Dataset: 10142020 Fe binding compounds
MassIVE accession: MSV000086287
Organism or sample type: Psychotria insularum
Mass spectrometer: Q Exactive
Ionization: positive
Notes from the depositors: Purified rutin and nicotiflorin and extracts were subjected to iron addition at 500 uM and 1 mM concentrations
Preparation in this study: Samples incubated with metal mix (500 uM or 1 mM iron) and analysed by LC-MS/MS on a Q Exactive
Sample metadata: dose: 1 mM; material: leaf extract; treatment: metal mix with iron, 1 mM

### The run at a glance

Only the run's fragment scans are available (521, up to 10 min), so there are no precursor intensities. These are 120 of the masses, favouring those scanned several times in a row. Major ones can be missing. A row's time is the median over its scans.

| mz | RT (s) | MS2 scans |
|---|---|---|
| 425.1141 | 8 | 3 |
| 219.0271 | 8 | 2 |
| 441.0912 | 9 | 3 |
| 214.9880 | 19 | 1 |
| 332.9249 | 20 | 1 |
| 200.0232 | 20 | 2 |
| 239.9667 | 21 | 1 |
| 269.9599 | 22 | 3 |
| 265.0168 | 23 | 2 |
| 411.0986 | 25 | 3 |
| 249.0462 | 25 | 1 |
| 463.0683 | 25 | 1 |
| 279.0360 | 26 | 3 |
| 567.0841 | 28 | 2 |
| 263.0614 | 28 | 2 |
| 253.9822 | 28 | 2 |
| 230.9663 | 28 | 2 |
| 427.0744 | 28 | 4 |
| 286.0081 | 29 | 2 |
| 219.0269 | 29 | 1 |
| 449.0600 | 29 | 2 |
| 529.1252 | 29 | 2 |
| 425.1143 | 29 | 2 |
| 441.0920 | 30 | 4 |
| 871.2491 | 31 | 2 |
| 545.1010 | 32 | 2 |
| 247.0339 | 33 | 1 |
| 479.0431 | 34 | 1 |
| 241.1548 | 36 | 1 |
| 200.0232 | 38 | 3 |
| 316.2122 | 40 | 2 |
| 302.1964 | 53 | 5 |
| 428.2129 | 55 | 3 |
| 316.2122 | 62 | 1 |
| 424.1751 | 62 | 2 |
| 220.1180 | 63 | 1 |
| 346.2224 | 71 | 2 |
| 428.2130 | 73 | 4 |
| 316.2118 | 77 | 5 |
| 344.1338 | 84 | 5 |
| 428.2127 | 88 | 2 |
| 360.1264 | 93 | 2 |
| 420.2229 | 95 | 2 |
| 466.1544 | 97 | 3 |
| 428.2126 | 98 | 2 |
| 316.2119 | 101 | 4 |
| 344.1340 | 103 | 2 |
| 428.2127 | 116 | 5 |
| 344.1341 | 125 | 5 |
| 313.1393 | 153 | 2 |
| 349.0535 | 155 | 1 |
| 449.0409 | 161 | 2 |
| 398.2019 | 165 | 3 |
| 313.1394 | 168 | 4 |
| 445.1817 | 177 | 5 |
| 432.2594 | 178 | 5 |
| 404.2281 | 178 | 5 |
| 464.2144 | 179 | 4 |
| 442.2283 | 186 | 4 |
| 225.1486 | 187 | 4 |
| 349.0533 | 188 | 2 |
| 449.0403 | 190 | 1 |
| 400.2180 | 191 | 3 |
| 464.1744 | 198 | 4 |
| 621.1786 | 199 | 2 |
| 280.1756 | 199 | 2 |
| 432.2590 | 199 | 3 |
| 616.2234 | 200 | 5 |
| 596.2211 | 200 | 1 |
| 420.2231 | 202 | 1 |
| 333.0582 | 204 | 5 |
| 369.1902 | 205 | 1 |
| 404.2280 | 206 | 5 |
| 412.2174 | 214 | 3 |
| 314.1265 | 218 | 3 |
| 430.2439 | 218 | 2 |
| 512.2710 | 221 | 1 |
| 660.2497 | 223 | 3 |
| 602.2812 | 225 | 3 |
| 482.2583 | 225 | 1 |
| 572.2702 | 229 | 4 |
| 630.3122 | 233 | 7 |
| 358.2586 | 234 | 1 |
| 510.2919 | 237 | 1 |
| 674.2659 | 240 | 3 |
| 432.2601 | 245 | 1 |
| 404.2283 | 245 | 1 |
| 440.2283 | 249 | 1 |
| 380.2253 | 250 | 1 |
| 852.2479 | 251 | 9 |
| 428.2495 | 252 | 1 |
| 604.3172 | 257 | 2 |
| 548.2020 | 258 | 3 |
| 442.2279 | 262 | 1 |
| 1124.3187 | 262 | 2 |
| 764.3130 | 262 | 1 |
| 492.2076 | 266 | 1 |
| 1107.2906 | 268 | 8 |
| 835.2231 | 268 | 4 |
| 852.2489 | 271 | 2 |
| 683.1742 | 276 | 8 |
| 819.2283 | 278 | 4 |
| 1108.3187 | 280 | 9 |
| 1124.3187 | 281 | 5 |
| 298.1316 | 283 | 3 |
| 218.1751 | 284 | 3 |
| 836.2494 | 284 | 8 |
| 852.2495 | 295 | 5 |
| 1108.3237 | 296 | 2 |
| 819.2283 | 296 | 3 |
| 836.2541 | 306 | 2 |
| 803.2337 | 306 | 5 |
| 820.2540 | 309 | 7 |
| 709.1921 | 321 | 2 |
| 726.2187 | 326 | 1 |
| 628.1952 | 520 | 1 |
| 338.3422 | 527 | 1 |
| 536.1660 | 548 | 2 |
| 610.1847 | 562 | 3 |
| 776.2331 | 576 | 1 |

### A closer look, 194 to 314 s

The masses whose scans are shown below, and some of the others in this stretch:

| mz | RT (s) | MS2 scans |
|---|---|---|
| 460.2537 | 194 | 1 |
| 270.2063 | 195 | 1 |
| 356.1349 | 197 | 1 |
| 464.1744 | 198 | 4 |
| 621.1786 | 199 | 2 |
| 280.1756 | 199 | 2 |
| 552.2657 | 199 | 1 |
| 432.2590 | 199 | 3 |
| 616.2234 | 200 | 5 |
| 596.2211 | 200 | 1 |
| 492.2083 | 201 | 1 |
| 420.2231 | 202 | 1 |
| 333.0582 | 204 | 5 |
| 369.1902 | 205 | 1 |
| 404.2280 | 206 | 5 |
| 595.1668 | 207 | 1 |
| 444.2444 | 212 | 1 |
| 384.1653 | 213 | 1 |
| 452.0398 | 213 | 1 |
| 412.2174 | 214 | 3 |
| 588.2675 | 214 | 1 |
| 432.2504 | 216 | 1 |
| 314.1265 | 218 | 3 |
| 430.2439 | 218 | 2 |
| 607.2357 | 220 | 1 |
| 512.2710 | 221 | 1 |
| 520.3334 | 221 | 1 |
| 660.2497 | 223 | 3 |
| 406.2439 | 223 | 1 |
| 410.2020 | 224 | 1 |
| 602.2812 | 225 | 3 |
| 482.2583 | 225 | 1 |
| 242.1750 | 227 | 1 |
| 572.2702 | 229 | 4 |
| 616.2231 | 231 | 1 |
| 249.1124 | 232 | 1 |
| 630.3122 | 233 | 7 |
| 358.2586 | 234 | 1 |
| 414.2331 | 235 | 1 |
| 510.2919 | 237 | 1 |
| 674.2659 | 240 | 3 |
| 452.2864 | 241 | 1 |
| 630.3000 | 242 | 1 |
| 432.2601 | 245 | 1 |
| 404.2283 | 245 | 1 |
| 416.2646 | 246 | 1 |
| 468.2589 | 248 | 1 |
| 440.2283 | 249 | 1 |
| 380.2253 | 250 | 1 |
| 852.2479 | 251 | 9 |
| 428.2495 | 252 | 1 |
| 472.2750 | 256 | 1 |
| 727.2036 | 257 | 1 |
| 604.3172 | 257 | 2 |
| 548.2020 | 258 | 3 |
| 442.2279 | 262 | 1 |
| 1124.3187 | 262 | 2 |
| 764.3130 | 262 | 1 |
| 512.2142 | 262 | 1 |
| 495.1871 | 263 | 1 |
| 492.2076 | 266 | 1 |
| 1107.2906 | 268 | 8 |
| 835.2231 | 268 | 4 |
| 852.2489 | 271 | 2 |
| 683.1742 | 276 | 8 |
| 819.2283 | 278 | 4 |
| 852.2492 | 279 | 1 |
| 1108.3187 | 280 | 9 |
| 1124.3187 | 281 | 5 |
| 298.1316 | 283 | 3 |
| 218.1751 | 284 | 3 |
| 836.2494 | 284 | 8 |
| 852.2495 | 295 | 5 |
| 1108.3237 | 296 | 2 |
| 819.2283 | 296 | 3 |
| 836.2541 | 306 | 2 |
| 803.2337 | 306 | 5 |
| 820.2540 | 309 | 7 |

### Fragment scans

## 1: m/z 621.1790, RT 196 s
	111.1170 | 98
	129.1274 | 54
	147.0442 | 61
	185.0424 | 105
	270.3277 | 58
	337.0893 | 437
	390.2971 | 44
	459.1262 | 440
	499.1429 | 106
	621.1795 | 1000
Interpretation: C27H34NaO15+; most likely C27H34O15 as [M+Na]+. No structure assigned.
Peaks: 111.1170 C8H15+ | 129.1274 C8H17O+ | 147.0442 C9H7O2+ | 185.0424 C6H10NaO5+ | 459.1262 C21H24NaO10+ | 499.1429 C20H28NaO13+ | 621.1795 C27H34NaO15+ precursor

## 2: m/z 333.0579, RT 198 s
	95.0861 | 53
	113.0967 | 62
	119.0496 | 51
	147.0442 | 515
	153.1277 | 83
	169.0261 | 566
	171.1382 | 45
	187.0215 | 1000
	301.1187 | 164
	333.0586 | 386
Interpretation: C14H14NaO8+; most likely C14H14O8 as [M+Na]+. No structure assigned.
Peaks: 95.0861 C7H11+ | 119.0496 C8H7O+ | 147.0442 C9H7O2+ | 169.0261 C9H6NaO2+ | 187.0215 C5H8NaO6+ | 333.0586 C14H14NaO8+ precursor
Candidates for C14H14O8 [M+Na]+, with the chance of each: Mono-trans-p-coumaroylmesotartaric acid, O=C(O)CC(O)C(OC(=O)C=Cc1ccc(O)cc1)C(=O)O, p=12% | not listed, p=88%

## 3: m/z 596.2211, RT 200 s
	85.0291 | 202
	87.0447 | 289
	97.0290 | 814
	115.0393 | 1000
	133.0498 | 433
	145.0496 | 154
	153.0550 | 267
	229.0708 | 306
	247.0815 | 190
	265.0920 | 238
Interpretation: C24H38NO16+; most likely C24H34O16 as [M+NH4]+. No structure assigned.
Peaks: 85.0291 C4H5O2+ | 87.0447 C4H7O2+ | 97.0290 C5H5O2+ | 115.0393 C5H7O3+ | 133.0498 C5H9O4+ | 145.0496 C6H9O4+ | 153.0550 C8H9O3+ | 229.0708 C10H13O6+ | 247.0815 C10H15O7+ | 265.0920 C10H17O8+

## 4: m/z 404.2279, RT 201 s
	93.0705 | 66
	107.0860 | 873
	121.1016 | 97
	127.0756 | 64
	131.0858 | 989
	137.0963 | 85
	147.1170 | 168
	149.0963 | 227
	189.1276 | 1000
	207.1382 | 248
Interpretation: Level 3: related to the [M+NH4]+ ion of a known compound, CC(=O)CCC1=C(C)C(OC2OC(CO)C(O)C(O)C2O)C(O)CC1(C)C, with -H2 (-2.0157 Da). Likely C19H30O8, observed as [M+NH4]+. The link is tentative.
Peaks: 93.0705 C7H9+ | 107.0860 C8H11+ | 121.1016 C9H13+ | 131.0858 C10H11+ | 147.1170 C11H15+ | 149.0963 C10H13O+ | 189.1276 C13H17O+ | 207.1382 C13H19O2+

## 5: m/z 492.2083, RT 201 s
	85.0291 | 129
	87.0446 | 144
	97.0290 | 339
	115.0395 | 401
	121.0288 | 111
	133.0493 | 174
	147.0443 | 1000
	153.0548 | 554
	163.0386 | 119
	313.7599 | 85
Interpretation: Ranked ion formulas (unconfirmed): C21H34NO12+, score 0.64. If right, neutral C21H30O12, [M+NH4]+. Under C21H34NO12+: fragment formulas: 163.0386 C9H7O3+, 153.0548 C8H9O3+, 147.0443 C9H7O2+, 133.0493 C5H9O4+, 121.0288 C7H5O2+, 115.0395 C5H7O3+, 97.0290 C5H5O2+, 87.0446 C4H7O2+, 85.0291 C4H5O2+.

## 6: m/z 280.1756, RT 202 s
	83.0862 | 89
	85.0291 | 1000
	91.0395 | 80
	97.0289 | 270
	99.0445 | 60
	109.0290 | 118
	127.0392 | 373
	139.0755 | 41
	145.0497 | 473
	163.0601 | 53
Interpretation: [M+NH4]+ of C12H22O6; a weak lead is CCC=CCCOC1OC(CO)C(O)C(O)C1O or something close to it.
Peaks: 83.0862 C6H11+ | 85.0291 C4H5O2+ | 91.0395 C3H7O3+ | 97.0289 C5H5O2+ | 99.0445 C5H7O2+ | 109.0290 C6H5O2+ | 127.0392 C6H7O3+ | 139.0755 C8H11O2+ | 145.0497 C6H9O4+ | 163.0601 C6H11O5+

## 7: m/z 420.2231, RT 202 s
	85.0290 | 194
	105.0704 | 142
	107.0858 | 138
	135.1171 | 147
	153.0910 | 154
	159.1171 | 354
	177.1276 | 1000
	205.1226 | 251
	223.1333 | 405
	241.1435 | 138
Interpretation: C19H34NO9+; most likely C19H30O9 as [M+NH4]+. No structure assigned.
Peaks: 85.0290 C4H5O2+ | 105.0704 C8H9+ | 107.0858 C8H11+ | 135.1171 C10H15+ | 153.0910 C9H13O2+ | 159.1171 C12H15+ | 177.1276 C12H17O+ | 205.1226 C13H17O2+ | 223.1333 C13H19O3+ | 241.1435 C13H21O4+

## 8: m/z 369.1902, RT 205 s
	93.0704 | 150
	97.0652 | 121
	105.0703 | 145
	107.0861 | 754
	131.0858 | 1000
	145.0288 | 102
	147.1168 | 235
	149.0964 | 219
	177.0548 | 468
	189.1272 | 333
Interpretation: Elutes with scan 4, and together they fit one molecule, C19H30O8, as [M+NH4]+ there and [M+H-H2O]+ here. That would make the ion C19H29O7+.
Peaks: 93.0704 C7H9+ | 97.0652 C6H9O+ | 105.0703 C8H9+ | 107.0861 C8H11+ | 131.0858 C10H11+ | 145.0288 C9H5O2+ | 147.1168 C11H15+ | 149.0964 C10H13O+ | 177.0548 C10H9O3+ | 189.1272 C13H17O+
Candidates for C19H30O8 [M+H-H2O]+, with the chance of each: Citroside A, CC(=O)C=C=C1C(C)(C)CC(O)CC1(C)OC1OC(CO)C(O)C(O)C1O, p=6% | CC(=O)CCC1=C(C)C(=O)C(OC2OC(CO)C(O)C(O)C2O)CC1(C)C, p=6% | not listed, p=88%

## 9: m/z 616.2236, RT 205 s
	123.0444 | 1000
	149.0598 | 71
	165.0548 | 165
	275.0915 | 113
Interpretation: Appears at about the same time as scan 1, and the two masses fit one molecule, C27H34O15, as [M+Na]+ there and [M+NH4]+ here. The ion is then C27H38NO15+.
Peaks: 123.0444 C7H7O2+ | 149.0598 C9H9O2+ | 165.0548 C9H9O3+ | 275.0915 C15H15O5+
Candidates for C27H34O15 [M+NH4]+, with the chance of each: OCC1OC(Oc2ccc3c(c2)OC(c2ccc(O)c(OC4OC(CO)C(O)C(O)C4O)c2)C(O)C3)C(O)C(O)C1O (in silico), p=9% | OCC1OC(Oc2ccc3c(c2)OC(c2ccc(OC4OC(CO)C(O)C(O)C4O)c(O)c2)C(O)C3)C(O)C(O)C1O (in silico), p=3% | not listed, p=88%

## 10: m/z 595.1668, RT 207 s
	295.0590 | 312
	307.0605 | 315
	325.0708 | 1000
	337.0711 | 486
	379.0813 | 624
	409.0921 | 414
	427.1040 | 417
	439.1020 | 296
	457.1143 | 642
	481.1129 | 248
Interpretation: Neutral formula C27H30O15 ([M+H]+); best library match Vicenin 2, SMILES c1(=O)cc(-c2ccc(O)cc2)oc2c(C3OC(CO)C(O)C(O)C3O)c(O)c(C3OC(CO)C(O)C(O)C3O)c(O)c12. Ambiguous: 5,7-dihydroxy-3-(4-hydroxyphenyl)-6,8-bis[3,4,5-trihydroxy-6-(hydroxymethyl)oxan-2-yl]chromen-4-one (O=c1c(-c2ccc(O)cc2)coc2c(C3OC(CO)C(O)C(O)C3O)c(O)c(C3OC(CO)C(O)C(O)C3O)c(O)c12) fits too.
Peaks: 307.0605 C18H11O5+ | 325.0708 C18H13O6+ | 337.0711 C19H13O6+ | 427.1040 C22H19O9+ | 457.1143 C23H21O10+ | 481.1129 C25H21O10+

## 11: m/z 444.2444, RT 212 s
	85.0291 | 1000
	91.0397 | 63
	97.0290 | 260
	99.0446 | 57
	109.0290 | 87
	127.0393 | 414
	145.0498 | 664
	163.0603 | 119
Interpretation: C18H38NO11+; most likely C18H34O11 as [M+NH4]+. No structure assigned.
Peaks: 85.0291 C4H5O2+ | 91.0397 C3H7O3+ | 97.0290 C5H5O2+ | 99.0446 C5H7O2+ | 109.0290 C6H5O2+ | 127.0393 C6H7O3+ | 145.0498 C6H9O4+ | 163.0603 C6H11O5+
Candidates for C18H34O11 [M+NH4]+, with the chance of each: CCCCCCOC1OC(CO)C(OC2OC(CO)C(O)C(O)C2O)C(O)C1O, p=25% | CCCCCCOC1OC(COC2OC(CO)C(O)C(O)C2O)C(O)C(O)C1O, p=4% | not listed, p=71%

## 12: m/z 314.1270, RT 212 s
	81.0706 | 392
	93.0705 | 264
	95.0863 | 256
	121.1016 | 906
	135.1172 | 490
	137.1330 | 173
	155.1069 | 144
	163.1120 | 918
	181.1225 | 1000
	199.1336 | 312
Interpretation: C11H24NO7S+; most likely C11H20O7S as [M+NH4]+. No structure assigned.
Peaks: 81.0706 C6H9+ | 93.0705 C7H9+ | 95.0863 C7H11+ | 121.1016 C9H13+ | 135.1172 C10H15+ | 137.1330 C10H17+ | 155.1069 C9H15O2+ | 163.1120 C11H15O+

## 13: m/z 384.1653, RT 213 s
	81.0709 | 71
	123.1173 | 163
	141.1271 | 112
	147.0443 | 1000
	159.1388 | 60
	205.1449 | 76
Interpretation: Ion formula probably C18H26NO8+.
Peaks: 81.0709 C6H9+ | 123.1173 C9H15+ | 141.1271 C9H17O+ | 147.0443 C9H7O2+ | 159.1388 C9H19O2+ | 205.1449 C10H21O4+
Candidates for C18H22O8 [M+NH4]+, with the chance of each: CCOC1(C(=O)O)CC(O)C(O)C(OC(=O)C=Cc2ccc(O)cc2)C1, p=11% | CCOC(=O)C1(O)CC(O)C(O)C(OC(=O)C=Cc2ccc(O)cc2)C1, p=6% | O=C(O)CCC1(O)CC(O)C(O)C(OC(=O)C=Cc2ccc(O)cc2)C1, p=5% | CCOC(=O)C1(O)CC(O)C(OC(=O)C=Cc2ccc(O)cc2)C(O)C1 (in silico), p=4% | not listed, p=74%

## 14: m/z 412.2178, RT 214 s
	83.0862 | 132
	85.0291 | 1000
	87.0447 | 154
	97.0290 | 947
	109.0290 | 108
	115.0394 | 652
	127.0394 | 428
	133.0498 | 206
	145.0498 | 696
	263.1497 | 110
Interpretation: Likely 3-Hexenylvicianoside, CCC=CCCOC1OC(COC2OCC(O)C(O)C2O)C(O)C(O)C1O or a close isomer (C17H30O10, [M+NH4]+). Likely class: Fatty Acyls.
Peaks: 83.0862 C6H11+ | 85.0291 C4H5O2+ | 87.0447 C4H7O2+ | 97.0290 C5H5O2+ | 109.0290 C6H5O2+ | 115.0394 C5H7O3+ | 127.0394 C6H7O3+ | 133.0498 C5H9O4+ | 145.0498 C6H9O4+ | 263.1497 C12H23O6+
Candidates for C17H30O10 [M+NH4]+, with the chance of each: 3-Hexenylvicianoside, CCC=CCCOC1OC(COC2OCC(O)C(O)C2O)C(O)C(O)C1O, p=39% | CCC=CCCOC1OC(COC2OC(CO)C(O)C2O)C(O)C(O)C1O, p=9% | CCC=CCCOC1OC(COC2OCC(O)(CO)C2O)C(O)C(O)C1O, p=4% | not listed, p=48%

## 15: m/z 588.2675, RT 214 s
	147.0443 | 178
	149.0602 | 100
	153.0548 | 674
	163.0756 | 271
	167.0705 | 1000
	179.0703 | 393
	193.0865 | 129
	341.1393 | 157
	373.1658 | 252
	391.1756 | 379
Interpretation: C27H42NO13+; most likely C27H38O13 as [M+NH4]+. No structure assigned.
Peaks: 147.0443 C9H7O2+ | 149.0602 C9H9O2+ | 153.0548 C8H9O3+ | 163.0756 C10H11O2+ | 167.0705 C9H11O3+ | 179.0703 C10H11O3+ | 193.0865 C11H13O3+ | 391.1756 C21H27O7+

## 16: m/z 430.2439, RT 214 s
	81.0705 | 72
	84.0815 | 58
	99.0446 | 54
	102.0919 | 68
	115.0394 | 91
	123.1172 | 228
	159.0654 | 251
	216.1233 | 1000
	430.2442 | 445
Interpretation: [M+H]+ of C21H35NO8, probably COC(=O)CCC(=O)OCCN1C(C)(C)CC(OC(=O)CCC(=O)OC)CC1(C)C. Likely class: Carboxylic acids and derivatives.
Peaks: 81.0705 C6H9+ | 84.0815 C5H10N+ tetrahydropyridinium (piperidine type) | 99.0446 C5H7O2+ | 102.0919 C5H12NO+ | 115.0394 C5H7O3+ (*C(=O)CCC(=O)OC) | 123.1172 C9H15+ | 159.0654 C7H11O4+ (*CCOC(=O)CCC(=O)OC) | 216.1233 C10H18NO4+ | 430.2442 C21H36NO8+ precursor
Candidates for C21H35NO8 [M+H]+, with the chance of each: COC(=O)CCC(=O)OCCN1C(C)(C)CC(OC(=O)CCC(=O)OC)CC1(C)C, p=78% | not listed, p=22%

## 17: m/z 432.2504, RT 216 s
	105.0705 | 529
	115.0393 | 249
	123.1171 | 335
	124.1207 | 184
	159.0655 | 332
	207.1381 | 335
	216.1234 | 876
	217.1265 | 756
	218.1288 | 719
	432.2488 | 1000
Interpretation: Ion formula probably C21H36NO8+. What was isolated is the M+2 isotope of that ion.

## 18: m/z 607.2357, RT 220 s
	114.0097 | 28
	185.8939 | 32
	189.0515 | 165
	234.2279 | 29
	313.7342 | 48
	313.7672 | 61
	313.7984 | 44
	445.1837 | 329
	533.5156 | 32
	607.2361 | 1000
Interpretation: Ion formula probably C28H40NaO13+.
Peaks: 445.1837 C22H30NaO8+ | 607.2361 C28H40NaO13+ precursor
Candidates for C28H40O13 [M+Na]+, with the chance of each: COc1cc(CC(CO)C(CO)Cc2cc(OC)c(OC3OC(CO)C(O)C(O)C3O)c(OC)c2)cc(OC)c1O, p=16% | COCC(Cc1cc(OC)c(O)c(OC)c1)C(COC1OC(CO)C(O)C(O)C1O)Cc1cc(O)c(O)c(OC)c1, p=6% | not listed, p=78%

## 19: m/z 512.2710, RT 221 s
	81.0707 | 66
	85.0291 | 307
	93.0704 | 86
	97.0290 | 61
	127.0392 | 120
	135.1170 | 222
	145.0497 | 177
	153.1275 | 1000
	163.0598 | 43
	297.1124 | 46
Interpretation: C22H42NO12+; most likely C22H38O12 as [M+NH4]+. No structure assigned.
Peaks: 81.0707 C6H9+ | 85.0291 C4H5O2+ | 93.0704 C7H9+ | 97.0290 C5H5O2+ | 127.0392 C6H7O3+ | 135.1170 C10H15+ | 145.0497 C6H9O4+ | 153.1275 C10H17O+ | 163.0598 C6H11O5+

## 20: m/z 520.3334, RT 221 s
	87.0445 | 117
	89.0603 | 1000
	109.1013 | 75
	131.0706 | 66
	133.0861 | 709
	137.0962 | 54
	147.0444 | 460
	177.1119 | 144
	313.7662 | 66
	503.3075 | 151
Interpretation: Best structure, with high confidence: undecaethylene glycol, OCCOCCOCCOCCOCCOCCOCCOCCOCCOCCOCCO (C22H46O12, [M+NH4]+). Likely class: Organooxygen compounds.
Peaks: 87.0445 C4H7O2+ | 89.0603 C4H9O2+ (*CCOCCO) | 109.1013 C8H13+ | 131.0706 C6H11O3+ | 133.0861 C6H13O3+ (*CCOCCOCCO) | 137.0962 C9H13O+ | 147.0444 C9H7O2+ | 177.1119 C8H17O4+ (*CCOCCOCCOCCO) | 503.3075 C22H47O12+
Candidates for C22H46O12 [M+NH4]+, with the chance of each: undecaethylene glycol, OCCOCCOCCOCCOCCOCCOCCOCCOCCOCCOCCO, p=92% | not listed, p=8%

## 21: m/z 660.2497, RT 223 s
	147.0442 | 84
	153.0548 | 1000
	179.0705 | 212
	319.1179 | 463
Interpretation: C29H42NO16+; most likely C29H38O16 as [M+NH4]+. No structure assigned.
Peaks: 147.0442 C9H7O2+ | 153.0548 C8H9O3+ | 179.0705 C10H11O3+ | 319.1179 C17H19O6+

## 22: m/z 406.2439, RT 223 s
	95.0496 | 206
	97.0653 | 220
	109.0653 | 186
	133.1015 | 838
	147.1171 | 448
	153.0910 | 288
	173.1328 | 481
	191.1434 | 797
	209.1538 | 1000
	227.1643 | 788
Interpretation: C19H36NO8+; most likely C19H32O8 as [M+NH4]+. No structure assigned.
Peaks: 95.0496 C6H7O+ | 97.0653 C6H9O+ | 109.0653 C7H9O+ | 133.1015 C10H13+ | 147.1171 C11H15+ | 153.0910 C9H13O2+ | 173.1328 C13H17+ | 191.1434 C13H19O+ | 209.1538 C13H21O2+ | 227.1643 C13H23O3+

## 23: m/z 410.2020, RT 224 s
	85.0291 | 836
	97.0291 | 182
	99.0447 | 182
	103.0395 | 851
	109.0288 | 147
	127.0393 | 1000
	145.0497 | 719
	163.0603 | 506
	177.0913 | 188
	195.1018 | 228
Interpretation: C17H32NO10+; most likely C17H28O10 as [M+NH4]+. No structure assigned. Likely class: Saccharolipids.
Peaks: 85.0291 C4H5O2+ | 97.0291 C5H5O2+ | 99.0447 C5H7O2+ | 103.0395 C4H7O3+ | 109.0288 C6H5O2+ | 127.0393 C6H7O3+ | 145.0497 C6H9O4+ | 163.0603 C6H11O5+ | 177.0913 C11H13O2+ | 195.1018 C11H15O3+
Candidates for C17H28O10 [M+NH4]+, with the chance of each: C=C(C)CCOC1OC(COC(=O)CC(C)(O)CC(=O)O)C(O)C(O)C1O (in silico), p=17% | not listed, p=83%

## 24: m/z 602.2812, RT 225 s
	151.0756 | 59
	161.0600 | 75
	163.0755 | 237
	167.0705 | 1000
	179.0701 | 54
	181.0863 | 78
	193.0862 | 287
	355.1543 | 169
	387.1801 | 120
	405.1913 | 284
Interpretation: [M+NH4]+ of C28H40O13; a weak lead is COc1cc(CC(CO)C(COC2OC(CO)C(O)C(O)C2O)Cc2cc(OC)c(O)c(OC)c2)cc(OC)c1O or something close to it. Likely class: Lignan glycosides.
Peaks: 151.0756 C9H11O2+ | 161.0600 C10H9O2+ | 163.0755 C10H11O2+ | 167.0705 C9H11O3+ | 179.0701 C10H11O3+ | 181.0863 C10H13O3+ | 193.0862 C11H13O3+ | 405.1913 C22H29O7+
Candidates for C28H40O13 [M+NH4]+, with the chance of each: COc1cc(CC(CO)C(COC2OC(CO)C(O)C(O)C2O)Cc2cc(OC)c(O)c(OC)c2)cc(OC)c1O, p=23% | COCC(Cc1cc(OC)c(O)c(OC)c1)C(COC1OC(CO)C(O)C(O)C1O)Cc1cc(O)c(O)c(OC)c1, p=4% | COc1cc(CC(CO)C(CO)Cc2cc(OC)c(OC3OC(CO)C(O)C(O)C3O)c(OC)c2)cc(OC)c1O, p=3% | not listed, p=70%

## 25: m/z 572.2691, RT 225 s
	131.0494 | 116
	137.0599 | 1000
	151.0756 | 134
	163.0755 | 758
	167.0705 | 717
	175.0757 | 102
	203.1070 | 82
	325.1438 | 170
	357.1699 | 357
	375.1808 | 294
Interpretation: C27H42NO12+; most likely C27H38O12 as [M+NH4]+. No structure assigned.
Peaks: 131.0494 C9H7O+ | 137.0599 C8H9O2+ | 151.0756 C9H11O2+ | 163.0755 C10H11O2+ | 167.0705 C9H11O3+ | 175.0757 C11H11O2+ | 203.1070 C13H15O2+ | 375.1808 C21H27O6+
Candidates for C27H38O12 [M+NH4]+, with the chance of each: COc1cc(CC(COC2OC(CO)C(O)C(O)C2O)C(CO)Cc2cc(OC)c(O)c(OC)c2)ccc1O (in silico), p=11% | COc1cc(CC(CO)C(COC2OC(CO)C(O)C(O)C2O)Cc2cc(OC)c(O)c(OC)c2)ccc1O (in silico), p=6% | not listed, p=83%

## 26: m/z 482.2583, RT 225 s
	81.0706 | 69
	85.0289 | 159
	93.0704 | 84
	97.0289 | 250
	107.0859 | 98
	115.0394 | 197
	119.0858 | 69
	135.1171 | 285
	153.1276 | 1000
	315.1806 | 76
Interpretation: C21H40NO11+; most likely C21H36O11 as [M+NH4]+. No structure assigned.
Peaks: 81.0706 C6H9+ | 85.0289 C4H5O2+ | 93.0704 C7H9+ | 97.0289 C5H5O2+ | 107.0859 C8H11+ | 115.0394 C5H7O3+ | 119.0858 C9H11+ | 135.1171 C10H15+ | 153.1276 C10H17O+ | 315.1806 C16H27O6+

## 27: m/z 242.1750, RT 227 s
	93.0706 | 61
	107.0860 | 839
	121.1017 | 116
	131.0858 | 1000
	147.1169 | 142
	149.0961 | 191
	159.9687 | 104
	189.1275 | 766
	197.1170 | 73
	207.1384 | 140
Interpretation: Composition C13H24NO3+; not identified further.
Peaks: 93.0706 C7H9+ | 107.0860 C8H11+ | 121.1017 C9H13+ | 131.0858 C10H11+ | 147.1169 C11H15+ | 149.0961 C10H13O+ | 189.1275 C13H17O+ | 197.1170 C11H17O3+ | 207.1384 C13H19O2+

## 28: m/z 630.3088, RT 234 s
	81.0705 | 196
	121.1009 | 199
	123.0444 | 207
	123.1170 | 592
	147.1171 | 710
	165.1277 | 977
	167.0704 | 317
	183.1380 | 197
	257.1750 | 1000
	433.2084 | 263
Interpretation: C30H48NO13+; most likely C30H44O13 as [M+NH4]+. No structure assigned. This scan alone may not settle the call.
Peaks: 81.0705 C6H9+ | 121.1009 C9H13+ | 123.0444 C7H7O2+ | 123.1170 C9H15+ | 147.1171 C11H15+ | 165.1277 C11H17O+ | 167.0704 C9H11O3+ | 183.1380 C11H19O2+ | 257.1750 C14H25O4+ | 433.2084 C20H33O10+

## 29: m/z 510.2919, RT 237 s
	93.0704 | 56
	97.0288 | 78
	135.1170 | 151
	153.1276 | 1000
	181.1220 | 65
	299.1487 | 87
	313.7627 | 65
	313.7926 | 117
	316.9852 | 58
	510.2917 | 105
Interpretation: By mass alone: 135.1170 C10H15+, 93.0704 C7H9+.

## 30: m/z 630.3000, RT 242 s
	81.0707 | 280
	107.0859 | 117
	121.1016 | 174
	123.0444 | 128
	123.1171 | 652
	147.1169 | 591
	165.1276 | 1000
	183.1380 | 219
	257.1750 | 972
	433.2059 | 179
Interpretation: By mass alone: 147.1169 C11H15+, 123.1171 C9H15+, 121.1016 C9H13+, 107.0859 C8H11+, 81.0707 C6H9+.

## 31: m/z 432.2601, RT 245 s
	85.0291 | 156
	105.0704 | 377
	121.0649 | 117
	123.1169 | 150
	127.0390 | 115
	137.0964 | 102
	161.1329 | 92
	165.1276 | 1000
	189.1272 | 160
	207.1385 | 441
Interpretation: Ion formula probably C21H38NO8+.
Peaks: 85.0291 C4H5O2+ | 105.0704 C8H9+ | 121.0649 C8H9O+ | 123.1169 C9H15+ | 127.0390 C6H7O3+ | 137.0964 C9H13O+ | 161.1329 C12H17+ | 165.1276 C11H17O+ | 189.1272 C13H17O+ | 207.1385 C13H19O2+

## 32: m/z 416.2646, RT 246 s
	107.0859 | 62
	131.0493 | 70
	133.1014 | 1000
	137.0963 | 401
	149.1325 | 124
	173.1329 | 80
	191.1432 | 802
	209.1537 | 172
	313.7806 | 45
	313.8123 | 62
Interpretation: C21H38NO7+; most likely C21H34O7 as [M+NH4]+. No structure assigned.
Peaks: 107.0859 C8H11+ | 131.0493 C9H7O+ | 133.1014 C10H13+ | 137.0963 C9H13O+ | 149.1325 C11H17+ | 173.1329 C13H17+ | 191.1432 C13H19O+ | 209.1537 C13H21O2+

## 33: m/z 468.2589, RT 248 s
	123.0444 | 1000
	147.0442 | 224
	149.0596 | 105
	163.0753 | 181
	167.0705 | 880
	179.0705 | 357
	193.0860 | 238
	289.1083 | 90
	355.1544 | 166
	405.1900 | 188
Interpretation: Ion formula probably C24H38NO8+.
Peaks: 123.0444 C7H7O2+ | 147.0442 C9H7O2+ | 149.0596 C9H9O2+ | 163.0753 C10H11O2+ | 167.0705 C9H11O3+ | 179.0705 C10H11O3+ | 193.0860 C11H13O3+ | 355.1544 C21H23O5+ | 405.1900 C22H29O7+

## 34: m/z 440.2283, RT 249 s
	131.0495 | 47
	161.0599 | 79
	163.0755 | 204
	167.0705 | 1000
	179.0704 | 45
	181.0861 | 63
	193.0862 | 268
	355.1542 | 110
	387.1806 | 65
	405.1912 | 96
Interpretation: Tentatively 5,5'-Dimethoxysecoisolariciresinol, COc1cc(CC(CO)C(CO)Cc2cc(OC)c(O)c(OC)c2)cc(OC)c1O (C22H30O8, [M+NH4]+). Likely class: Dibenzylbutane lignans.
Peaks: 131.0495 C9H7O+ | 161.0599 C10H9O2+ | 163.0755 C10H11O2+ | 167.0705 C9H11O3+ | 179.0704 C10H11O3+ | 181.0861 C10H13O3+ | 193.0862 C11H13O3+ | 355.1542 C21H23O5+ | 387.1806 C22H27O6+ | 405.1912 C22H29O7+
Candidates for C22H30O8 [M+NH4]+, with the chance of each: 5,5'-Dimethoxysecoisolariciresinol, COc1cc(CC(CO)C(CO)Cc2cc(OC)c(O)c(OC)c2)cc(OC)c1O, p=54% | not listed, p=46%

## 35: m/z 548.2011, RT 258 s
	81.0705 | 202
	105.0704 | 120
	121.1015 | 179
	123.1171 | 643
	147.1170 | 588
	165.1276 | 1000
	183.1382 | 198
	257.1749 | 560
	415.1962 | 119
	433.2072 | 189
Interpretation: C20H38NO14S+; most likely C20H34O14S as [M+NH4]+. No structure assigned.
Peaks: 81.0705 C6H9+ | 105.0704 C8H9+ | 121.1015 C9H13+ | 123.1171 C9H15+ | 147.1170 C11H15+ | 165.1276 C11H17O+ | 183.1382 C11H19O2+ | 257.1749 C14H25O4+

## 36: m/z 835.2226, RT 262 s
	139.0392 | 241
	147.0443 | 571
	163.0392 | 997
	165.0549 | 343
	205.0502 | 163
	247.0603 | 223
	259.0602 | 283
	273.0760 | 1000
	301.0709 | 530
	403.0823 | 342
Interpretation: C45H39O16+; most likely C45H38O16 as [M+H]+. No structure assigned.
Peaks: 139.0392 C7H7O3+ | 147.0443 C9H7O2+ | 163.0392 C9H7O3+ | 165.0549 C9H9O3+ | 205.0502 C11H9O4+ | 247.0603 C13H11O5+ | 259.0602 C14H11O5+ | 273.0760 C15H13O5+ | 301.0709 C16H13O6+ | 403.0823 C23H15O7+
Candidates for C45H38O16 [M+H]+, with the chance of each: Fisetinidol-(4beta->8)-catechin-(6->4beta)-ent-fisetinidol, Oc1ccc2c(c1)OC(c1ccc(O)c(O)c1)C(O)C2c1c(O)c2c(c(C3c4ccc(O)cc4OC(c4ccc(O)c(O)c4)C3O)c1O)OC(c1ccc(O)c(O)c1)C(O)C2, p=14% | Oc1ccc(C2c3c(O)c(C4c5ccc(O)cc5OC(c5ccc(O)c(O)c5)C4O)c4c(c3OC(c3ccc(O)c(O)c3)C2O)CC(O)C(c2ccc(O)c(O)c2)O4)c(O)c1, p=7% | Oc1ccc(C2c3c4c(c(O)c(C5c6ccc(O)cc6OC(c6ccc(O)c(O)c6)C5O)c3OC(c3ccc(O)c(O)c3)C2O)CC(O)C(c2ccc(O)c(O)c2)O4)c(O)c1, p=4% | not listed, p=75%

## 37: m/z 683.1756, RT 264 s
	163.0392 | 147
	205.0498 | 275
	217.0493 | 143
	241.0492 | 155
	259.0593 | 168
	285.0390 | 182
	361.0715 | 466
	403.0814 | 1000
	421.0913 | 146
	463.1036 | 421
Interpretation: Ranked ion formulas (unconfirmed): C37H31O13+, score 0.27.

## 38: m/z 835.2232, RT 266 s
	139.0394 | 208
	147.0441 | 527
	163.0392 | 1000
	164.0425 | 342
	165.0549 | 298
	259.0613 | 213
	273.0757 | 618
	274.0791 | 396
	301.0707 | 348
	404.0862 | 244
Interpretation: Ion formula probably C45H39O16+.
Peaks: 139.0394 C7H7O3+ | 147.0441 C9H7O2+ | 163.0392 C9H7O3+ | 165.0549 C9H9O3+ | 259.0613 C14H11O5+ | 273.0757 C15H13O5+ | 301.0707 C16H13O6+
Candidates for C45H38O16 [M+H]+, with the chance of each: Oc1ccc(C2c3c(c4c(c5c3OC(c3ccc(O)c(O)c3)C(O)C5c3ccc(O)cc3O)OC(c3ccc(O)c(O)c3)C(O)C4)OC(c3ccc(O)c(O)c3)C2O)c(O)c1, p=16% | Oc1ccc(C2c3c(O)c(C4c5ccc(O)cc5OC(c5ccc(O)c(O)c5)C4O)c4c(c3OC(c3ccc(O)c(O)c3)C2O)CC(O)C(c2ccc(O)c(O)c2)O4)c(O)c1, p=11% | Oc1ccc2c(c1)OC(c1ccc(O)c(O)c1)C(O)C2c1cc2c(cc1O)OC(c1ccc(O)c(O)c1)C(O)C2c1cc2c(cc1O)OC(c1ccc(O)c(O)c1)C(O)C2O, p=6% | not listed, p=67%

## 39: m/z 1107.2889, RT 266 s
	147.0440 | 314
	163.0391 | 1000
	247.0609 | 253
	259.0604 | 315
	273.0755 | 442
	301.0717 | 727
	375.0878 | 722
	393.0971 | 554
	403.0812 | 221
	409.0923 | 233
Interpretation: Ion formula probably C60H51O21+.
Peaks: 147.0440 C9H7O2+ | 163.0391 C9H7O3+ | 247.0609 C13H11O5+ | 259.0604 C14H11O5+ | 273.0755 C15H13O5+ | 301.0717 C16H13O6+ | 375.0878 C22H15O6+ | 393.0971 C22H17O7+ | 403.0812 C23H15O7+ | 409.0923 C22H17O8+
Candidates for C60H50O21 [M+H]+, with the chance of each: Oc1ccc2c(c1)OC(c1ccc(O)c(O)c1)C(O)C2c1cc2c(cc1O)OC(c1ccc(O)c(O)c1)C(O)C2c1c(O)c(C2c3ccc(O)cc3OC(c3ccc(O)c(O)c3)C2O)c(O)c2c1OC(c1ccc(O)c(O)c1)C(O)C2, p=9% | Oc1ccc2c(c1)OC(c1ccc(O)c(O)c1)C(O)C2c1cc2c(cc1O)OC(c1ccc(O)c(O)c1)C(O)C2c1c(O)c2c(c(C3c4ccc(O)cc4OC(c4ccc(O)c(O)c4)C3O)c1O)OC(c1ccc(O)c(O)c1)C(O)C2, p=5% | not listed, p=86%

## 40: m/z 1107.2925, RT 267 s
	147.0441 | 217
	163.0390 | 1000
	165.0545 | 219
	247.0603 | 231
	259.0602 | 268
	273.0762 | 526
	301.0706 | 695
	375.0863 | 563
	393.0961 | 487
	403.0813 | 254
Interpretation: Ion formula probably C60H51O21+.
Peaks: 147.0441 C9H7O2+ | 163.0390 C9H7O3+ | 165.0545 C9H9O3+ | 247.0603 C13H11O5+ | 259.0602 C14H11O5+ | 273.0762 C15H13O5+ | 301.0706 C16H13O6+ | 375.0863 C22H15O6+ | 393.0961 C22H17O7+ | 403.0813 C23H15O7+
Candidates for C60H50O21 [M+H]+, with the chance of each: Oc1ccc2c(c1)OC(c1ccc(O)c(O)c1)C(O)C2c1cc2c(cc1O)OC(c1ccc(O)c(O)c1)C(O)C2c1c(O)c(C2c3ccc(O)cc3OC(c3ccc(O)c(O)c3)C2O)c(O)c2c1OC(c1ccc(O)c(O)c1)C(O)C2, p=9% | Oc1ccc2c(c1)OC(c1ccc(O)c(O)c1)C(O)C2c1cc2c(cc1O)OC(c1ccc(O)c(O)c1)C(O)C2c1c(O)c2c(c(C3c4ccc(O)cc4OC(c4ccc(O)c(O)c4)C3O)c1O)OC(c1ccc(O)c(O)c1)C(O)C2, p=5% | not listed, p=86%

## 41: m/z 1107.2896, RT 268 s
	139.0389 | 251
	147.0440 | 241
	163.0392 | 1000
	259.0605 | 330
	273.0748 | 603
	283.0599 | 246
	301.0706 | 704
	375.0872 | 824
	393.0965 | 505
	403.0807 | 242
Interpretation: Ion formula probably C60H51O21+.
Peaks: 139.0389 C7H7O3+ | 147.0440 C9H7O2+ | 163.0392 C9H7O3+ | 259.0605 C14H11O5+ | 283.0599 C16H11O5+ | 301.0706 C16H13O6+ | 375.0872 C22H15O6+ | 393.0965 C22H17O7+ | 403.0807 C23H15O7+
Candidates for C60H50O21 [M+H]+, with the chance of each: Oc1ccc2c(c1)OC(c1ccc(O)c(O)c1)C(O)C2c1cc2c(cc1O)OC(c1ccc(O)c(O)c1)C(O)C2c1c(O)c(C2c3ccc(O)cc3OC(c3ccc(O)c(O)c3)C2O)c(O)c2c1OC(c1ccc(O)c(O)c1)C(O)C2, p=9% | Oc1ccc2c(c1)OC(c1ccc(O)c(O)c1)C(O)C2c1cc2c(cc1O)OC(c1ccc(O)c(O)c1)C(O)C2c1c(O)c2c(c(C3c4ccc(O)cc4OC(c4ccc(O)c(O)c4)C3O)c1O)OC(c1ccc(O)c(O)c1)C(O)C2, p=5% | not listed, p=86%

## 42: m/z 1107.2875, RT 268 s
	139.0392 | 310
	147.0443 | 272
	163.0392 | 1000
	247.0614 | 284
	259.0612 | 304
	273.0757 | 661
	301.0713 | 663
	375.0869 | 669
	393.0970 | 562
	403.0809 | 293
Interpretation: Ion formula probably C60H51O21+.
Peaks: 139.0392 C7H7O3+ | 147.0443 C9H7O2+ | 163.0392 C9H7O3+ | 247.0614 C13H11O5+ | 259.0612 C14H11O5+ | 273.0757 C15H13O5+ | 301.0713 C16H13O6+ | 375.0869 C22H15O6+ | 393.0970 C22H17O7+ | 403.0809 C23H15O7+
Candidates for C60H50O21 [M+H]+, with the chance of each: Oc1ccc2c(c1)OC(c1ccc(O)c(O)c1)C(O)C2c1cc2c(cc1O)OC(c1ccc(O)c(O)c1)C(O)C2c1c(O)c(C2c3ccc(O)cc3OC(c3ccc(O)c(O)c3)C2O)c(O)c2c1OC(c1ccc(O)c(O)c1)C(O)C2, p=9% | Oc1ccc2c(c1)OC(c1ccc(O)c(O)c1)C(O)C2c1cc2c(cc1O)OC(c1ccc(O)c(O)c1)C(O)C2c1c(O)c2c(c(C3c4ccc(O)cc4OC(c4ccc(O)c(O)c4)C3O)c1O)OC(c1ccc(O)c(O)c1)C(O)C2, p=5% | not listed, p=86%

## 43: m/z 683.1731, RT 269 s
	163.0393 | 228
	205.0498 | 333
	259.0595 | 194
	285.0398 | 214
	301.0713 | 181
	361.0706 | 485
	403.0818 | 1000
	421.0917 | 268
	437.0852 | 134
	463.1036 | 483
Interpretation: Ranked ion formulas (unconfirmed): C30H36O16P+, score 0.24.

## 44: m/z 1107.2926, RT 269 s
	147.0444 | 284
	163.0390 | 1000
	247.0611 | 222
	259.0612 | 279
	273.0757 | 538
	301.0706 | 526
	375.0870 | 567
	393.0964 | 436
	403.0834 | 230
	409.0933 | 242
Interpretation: Ion formula probably C60H51O21+.
Peaks: 147.0444 C9H7O2+ | 163.0390 C9H7O3+ | 247.0611 C13H11O5+ | 259.0612 C14H11O5+ | 273.0757 C15H13O5+ | 301.0706 C16H13O6+ | 375.0870 C22H15O6+ | 393.0964 C22H17O7+ | 403.0834 C23H15O7+ | 409.0933 C22H17O8+
Candidates for C60H50O21 [M+H]+, with the chance of each: Oc1ccc2c(c1)OC(c1ccc(O)c(O)c1)C(O)C2c1cc2c(cc1O)OC(c1ccc(O)c(O)c1)C(O)C2c1c(O)c(C2c3ccc(O)cc3OC(c3ccc(O)c(O)c3)C2O)c(O)c2c1OC(c1ccc(O)c(O)c1)C(O)C2, p=9% | Oc1ccc2c(c1)OC(c1ccc(O)c(O)c1)C(O)C2c1cc2c(cc1O)OC(c1ccc(O)c(O)c1)C(O)C2c1c(O)c2c(c(C3c4ccc(O)cc4OC(c4ccc(O)c(O)c4)C3O)c1O)OC(c1ccc(O)c(O)c1)C(O)C2, p=5% | not listed, p=86%

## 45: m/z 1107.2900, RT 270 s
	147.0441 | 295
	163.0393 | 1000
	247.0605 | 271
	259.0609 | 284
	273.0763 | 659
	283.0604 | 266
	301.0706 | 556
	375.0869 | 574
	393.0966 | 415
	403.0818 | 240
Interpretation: Ion formula probably C60H51O21+.
Peaks: 147.0441 C9H7O2+ | 163.0393 C9H7O3+ | 247.0605 C13H11O5+ | 259.0609 C14H11O5+ | 273.0763 C15H13O5+ | 283.0604 C16H11O5+ | 301.0706 C16H13O6+ | 375.0869 C22H15O6+ | 393.0966 C22H17O7+ | 403.0818 C23H15O7+
Candidates for C60H50O21 [M+H]+, with the chance of each: Oc1ccc2c(c1)OC(c1ccc(O)c(O)c1)C(O)C2c1cc2c(cc1O)OC(c1ccc(O)c(O)c1)C(O)C2c1c(O)c(C2c3ccc(O)cc3OC(c3ccc(O)c(O)c3)C2O)c(O)c2c1OC(c1ccc(O)c(O)c1)C(O)C2, p=9% | Oc1ccc2c(c1)OC(c1ccc(O)c(O)c1)C(O)C2c1cc2c(cc1O)OC(c1ccc(O)c(O)c1)C(O)C2c1c(O)c2c(c(C3c4ccc(O)cc4OC(c4ccc(O)c(O)c4)C3O)c1O)OC(c1ccc(O)c(O)c1)C(O)C2, p=5% | not listed, p=86%

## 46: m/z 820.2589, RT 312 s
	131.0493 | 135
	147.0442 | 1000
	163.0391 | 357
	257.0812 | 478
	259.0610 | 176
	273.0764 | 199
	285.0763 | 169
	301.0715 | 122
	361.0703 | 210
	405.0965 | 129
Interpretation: C45H42NO14+; most likely C45H38O14 as [M+NH4]+. No structure assigned. This scan alone may not settle the call.
Peaks: 131.0493 C9H7O+ | 147.0442 C9H7O2+ | 163.0391 C9H7O3+ | 257.0812 C15H13O4+ | 259.0610 C14H11O5+ | 273.0764 C15H13O5+ | 285.0763 C16H13O5+ | 301.0715 C16H13O6+ | 361.0703 C21H13O6+ | 405.0965 C23H17O7+

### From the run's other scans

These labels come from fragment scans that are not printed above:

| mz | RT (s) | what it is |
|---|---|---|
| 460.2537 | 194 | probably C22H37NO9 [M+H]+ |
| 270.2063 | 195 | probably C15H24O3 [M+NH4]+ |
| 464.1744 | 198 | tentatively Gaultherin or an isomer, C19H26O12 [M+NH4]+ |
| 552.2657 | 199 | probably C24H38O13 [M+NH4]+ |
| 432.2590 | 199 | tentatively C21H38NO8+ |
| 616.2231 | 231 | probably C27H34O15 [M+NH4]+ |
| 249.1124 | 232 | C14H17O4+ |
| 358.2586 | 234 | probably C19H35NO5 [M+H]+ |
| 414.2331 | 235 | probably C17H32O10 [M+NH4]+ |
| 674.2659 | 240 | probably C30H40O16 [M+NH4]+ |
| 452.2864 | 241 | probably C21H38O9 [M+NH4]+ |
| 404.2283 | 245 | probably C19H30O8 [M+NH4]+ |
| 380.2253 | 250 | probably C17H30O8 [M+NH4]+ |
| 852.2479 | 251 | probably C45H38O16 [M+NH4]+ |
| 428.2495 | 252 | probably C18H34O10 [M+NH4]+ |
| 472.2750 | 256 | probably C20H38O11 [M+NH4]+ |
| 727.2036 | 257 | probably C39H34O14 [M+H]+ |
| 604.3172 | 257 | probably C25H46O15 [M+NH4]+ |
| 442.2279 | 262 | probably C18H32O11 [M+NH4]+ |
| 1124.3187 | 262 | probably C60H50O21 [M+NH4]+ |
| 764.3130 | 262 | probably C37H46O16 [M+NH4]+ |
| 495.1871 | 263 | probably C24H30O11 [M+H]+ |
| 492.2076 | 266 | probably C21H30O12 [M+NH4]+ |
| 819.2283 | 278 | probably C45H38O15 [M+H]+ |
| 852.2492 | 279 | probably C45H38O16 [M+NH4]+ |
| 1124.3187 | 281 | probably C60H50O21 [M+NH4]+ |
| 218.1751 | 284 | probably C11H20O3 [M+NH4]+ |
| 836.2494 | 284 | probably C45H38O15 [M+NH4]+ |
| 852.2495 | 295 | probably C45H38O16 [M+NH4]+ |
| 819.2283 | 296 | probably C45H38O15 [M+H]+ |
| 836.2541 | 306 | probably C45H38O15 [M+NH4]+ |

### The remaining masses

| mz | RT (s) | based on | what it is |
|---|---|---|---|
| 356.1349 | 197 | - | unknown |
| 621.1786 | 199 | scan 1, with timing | probably [M+Na]+ of the molecule that gives 616.2234 (C27H34O15) |
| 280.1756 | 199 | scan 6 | tentatively CCC=CCCOC1OC(CO)C(O)C(O)C1O or an isomer, C12H22O6 [M+NH4]+ |
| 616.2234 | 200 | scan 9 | probably C27H34O15 [M+NH4]+ |
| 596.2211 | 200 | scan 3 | probably C24H34O16 [M+NH4]+ |
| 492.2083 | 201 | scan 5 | unknown |
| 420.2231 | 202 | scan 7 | probably C19H30O9 [M+NH4]+ |
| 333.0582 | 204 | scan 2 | probably C14H14O8 [M+Na]+ |
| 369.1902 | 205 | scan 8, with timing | probably [M+H-H2O]+ of the molecule that gives 404.2280 (C19H30O8) |
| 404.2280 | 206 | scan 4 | probably C19H30O8 [M+NH4]+ |
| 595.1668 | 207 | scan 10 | putatively Vicenin 2 or an isomer, C27H30O15 [M+H]+ |
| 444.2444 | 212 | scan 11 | probably C18H34O11 [M+NH4]+ |
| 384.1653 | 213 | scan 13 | tentatively C18H26NO8+ |
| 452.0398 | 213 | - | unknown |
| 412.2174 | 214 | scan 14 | likely 3-Hexenylvicianoside or an isomer, C17H30O10 [M+NH4]+ |
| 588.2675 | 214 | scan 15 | probably C27H38O13 [M+NH4]+ |
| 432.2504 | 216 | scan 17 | perhaps an isotope peak of C21H36NO8+ |
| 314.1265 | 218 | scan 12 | probably C11H20O7S [M+NH4]+ |
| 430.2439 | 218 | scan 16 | likely COC(=O)CCC(=O)OCCN1C(C)(C)CC(OC(=O)CCC(=O)OC)CC1(C)C, C21H35NO8 [M+H]+, usually a lab contaminant |
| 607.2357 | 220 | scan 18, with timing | probably [M+Na]+ of the molecule that gives 602.2812 (C28H40O13) |
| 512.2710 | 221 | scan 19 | probably C22H38O12 [M+NH4]+ |
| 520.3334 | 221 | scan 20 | undecaethylene glycol, C22H46O12 [M+NH4]+, usually a lab contaminant |
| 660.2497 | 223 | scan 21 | probably C29H38O16 [M+NH4]+ |
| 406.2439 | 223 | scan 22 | probably C19H32O8 [M+NH4]+ |
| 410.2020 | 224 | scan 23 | probably C17H28O10 [M+NH4]+ |
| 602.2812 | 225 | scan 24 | tentatively COc1cc(CC(CO)C(COC2OC(CO)C(O)C(O)C2O)Cc2cc(OC)c(O)c(OC)c2)cc(OC)c1O or an isomer, C28H40O13 [M+NH4]+ |
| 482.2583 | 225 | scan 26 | probably C21H36O11 [M+NH4]+ |
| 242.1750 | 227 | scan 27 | C13H24NO3+ |
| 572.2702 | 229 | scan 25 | probably C27H38O12 [M+NH4]+ |
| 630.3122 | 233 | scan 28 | probably C30H44O13 [M+NH4]+ |
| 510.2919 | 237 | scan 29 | unknown |
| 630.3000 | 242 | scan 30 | unknown |
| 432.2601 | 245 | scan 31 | tentatively C21H38NO8+ |
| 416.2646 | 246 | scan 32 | probably C21H34O7 [M+NH4]+ |
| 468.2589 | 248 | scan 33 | tentatively C24H38NO8+ |
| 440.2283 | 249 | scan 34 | tentatively 5,5'-Dimethoxysecoisolariciresinol, C22H30O8 [M+NH4]+ |
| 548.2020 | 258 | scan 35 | probably C20H34O14S [M+NH4]+ |
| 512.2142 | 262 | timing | probably [M+NH4]+ of the molecule that gives 495.1871 (C24H30O11) |
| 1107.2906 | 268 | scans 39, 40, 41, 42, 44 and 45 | tentatively C60H51O21+ |
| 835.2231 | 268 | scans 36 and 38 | probably C45H38O16 [M+H]+ |
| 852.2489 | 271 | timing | probably [M+NH4]+ of the molecule that gives 835.2231 (C45H38O16) |
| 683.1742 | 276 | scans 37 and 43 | unknown |
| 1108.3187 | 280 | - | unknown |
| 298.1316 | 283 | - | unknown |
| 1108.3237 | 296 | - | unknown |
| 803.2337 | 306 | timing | probably [M+H]+ of the molecule that gives 820.2540 (C45H38O14) |
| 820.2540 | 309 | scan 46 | probably C45H38O14 [M+NH4]+ |

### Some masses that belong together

- At 200 s, 2 masses probably come from one molecule, C27H34O15: 616.2234 [M+NH4]+ and 621.1786 [M+Na]+.
- At 206 s, 2 masses probably come from one molecule, C19H30O8: 404.2280 [M+NH4]+ and 369.1902 [M+H-H2O]+.
- At 225 s, 2 masses probably come from one molecule, tentatively COc1cc(CC(CO)C(COC2OC(CO)C(O)C(O)C2O)Cc2cc(OC)c(O)c(OC)c2)cc(OC)c1O or an isomer (C28H40O13): 602.2812 [M+NH4]+ and 607.2357 [M+Na]+.
- At 263 s, 2 masses probably come from one molecule, C24H30O11: 495.1871 [M+H]+ and 512.2142 [M+NH4]+.
- At 268 s, 2 masses probably come from one molecule, C45H38O16: 835.2231 [M+H]+ and 852.2489 [M+NH4]+.
- At 309 s, 2 masses probably come from one molecule, C45H38O14: 820.2540 [M+NH4]+ and 803.2337 [M+H]+.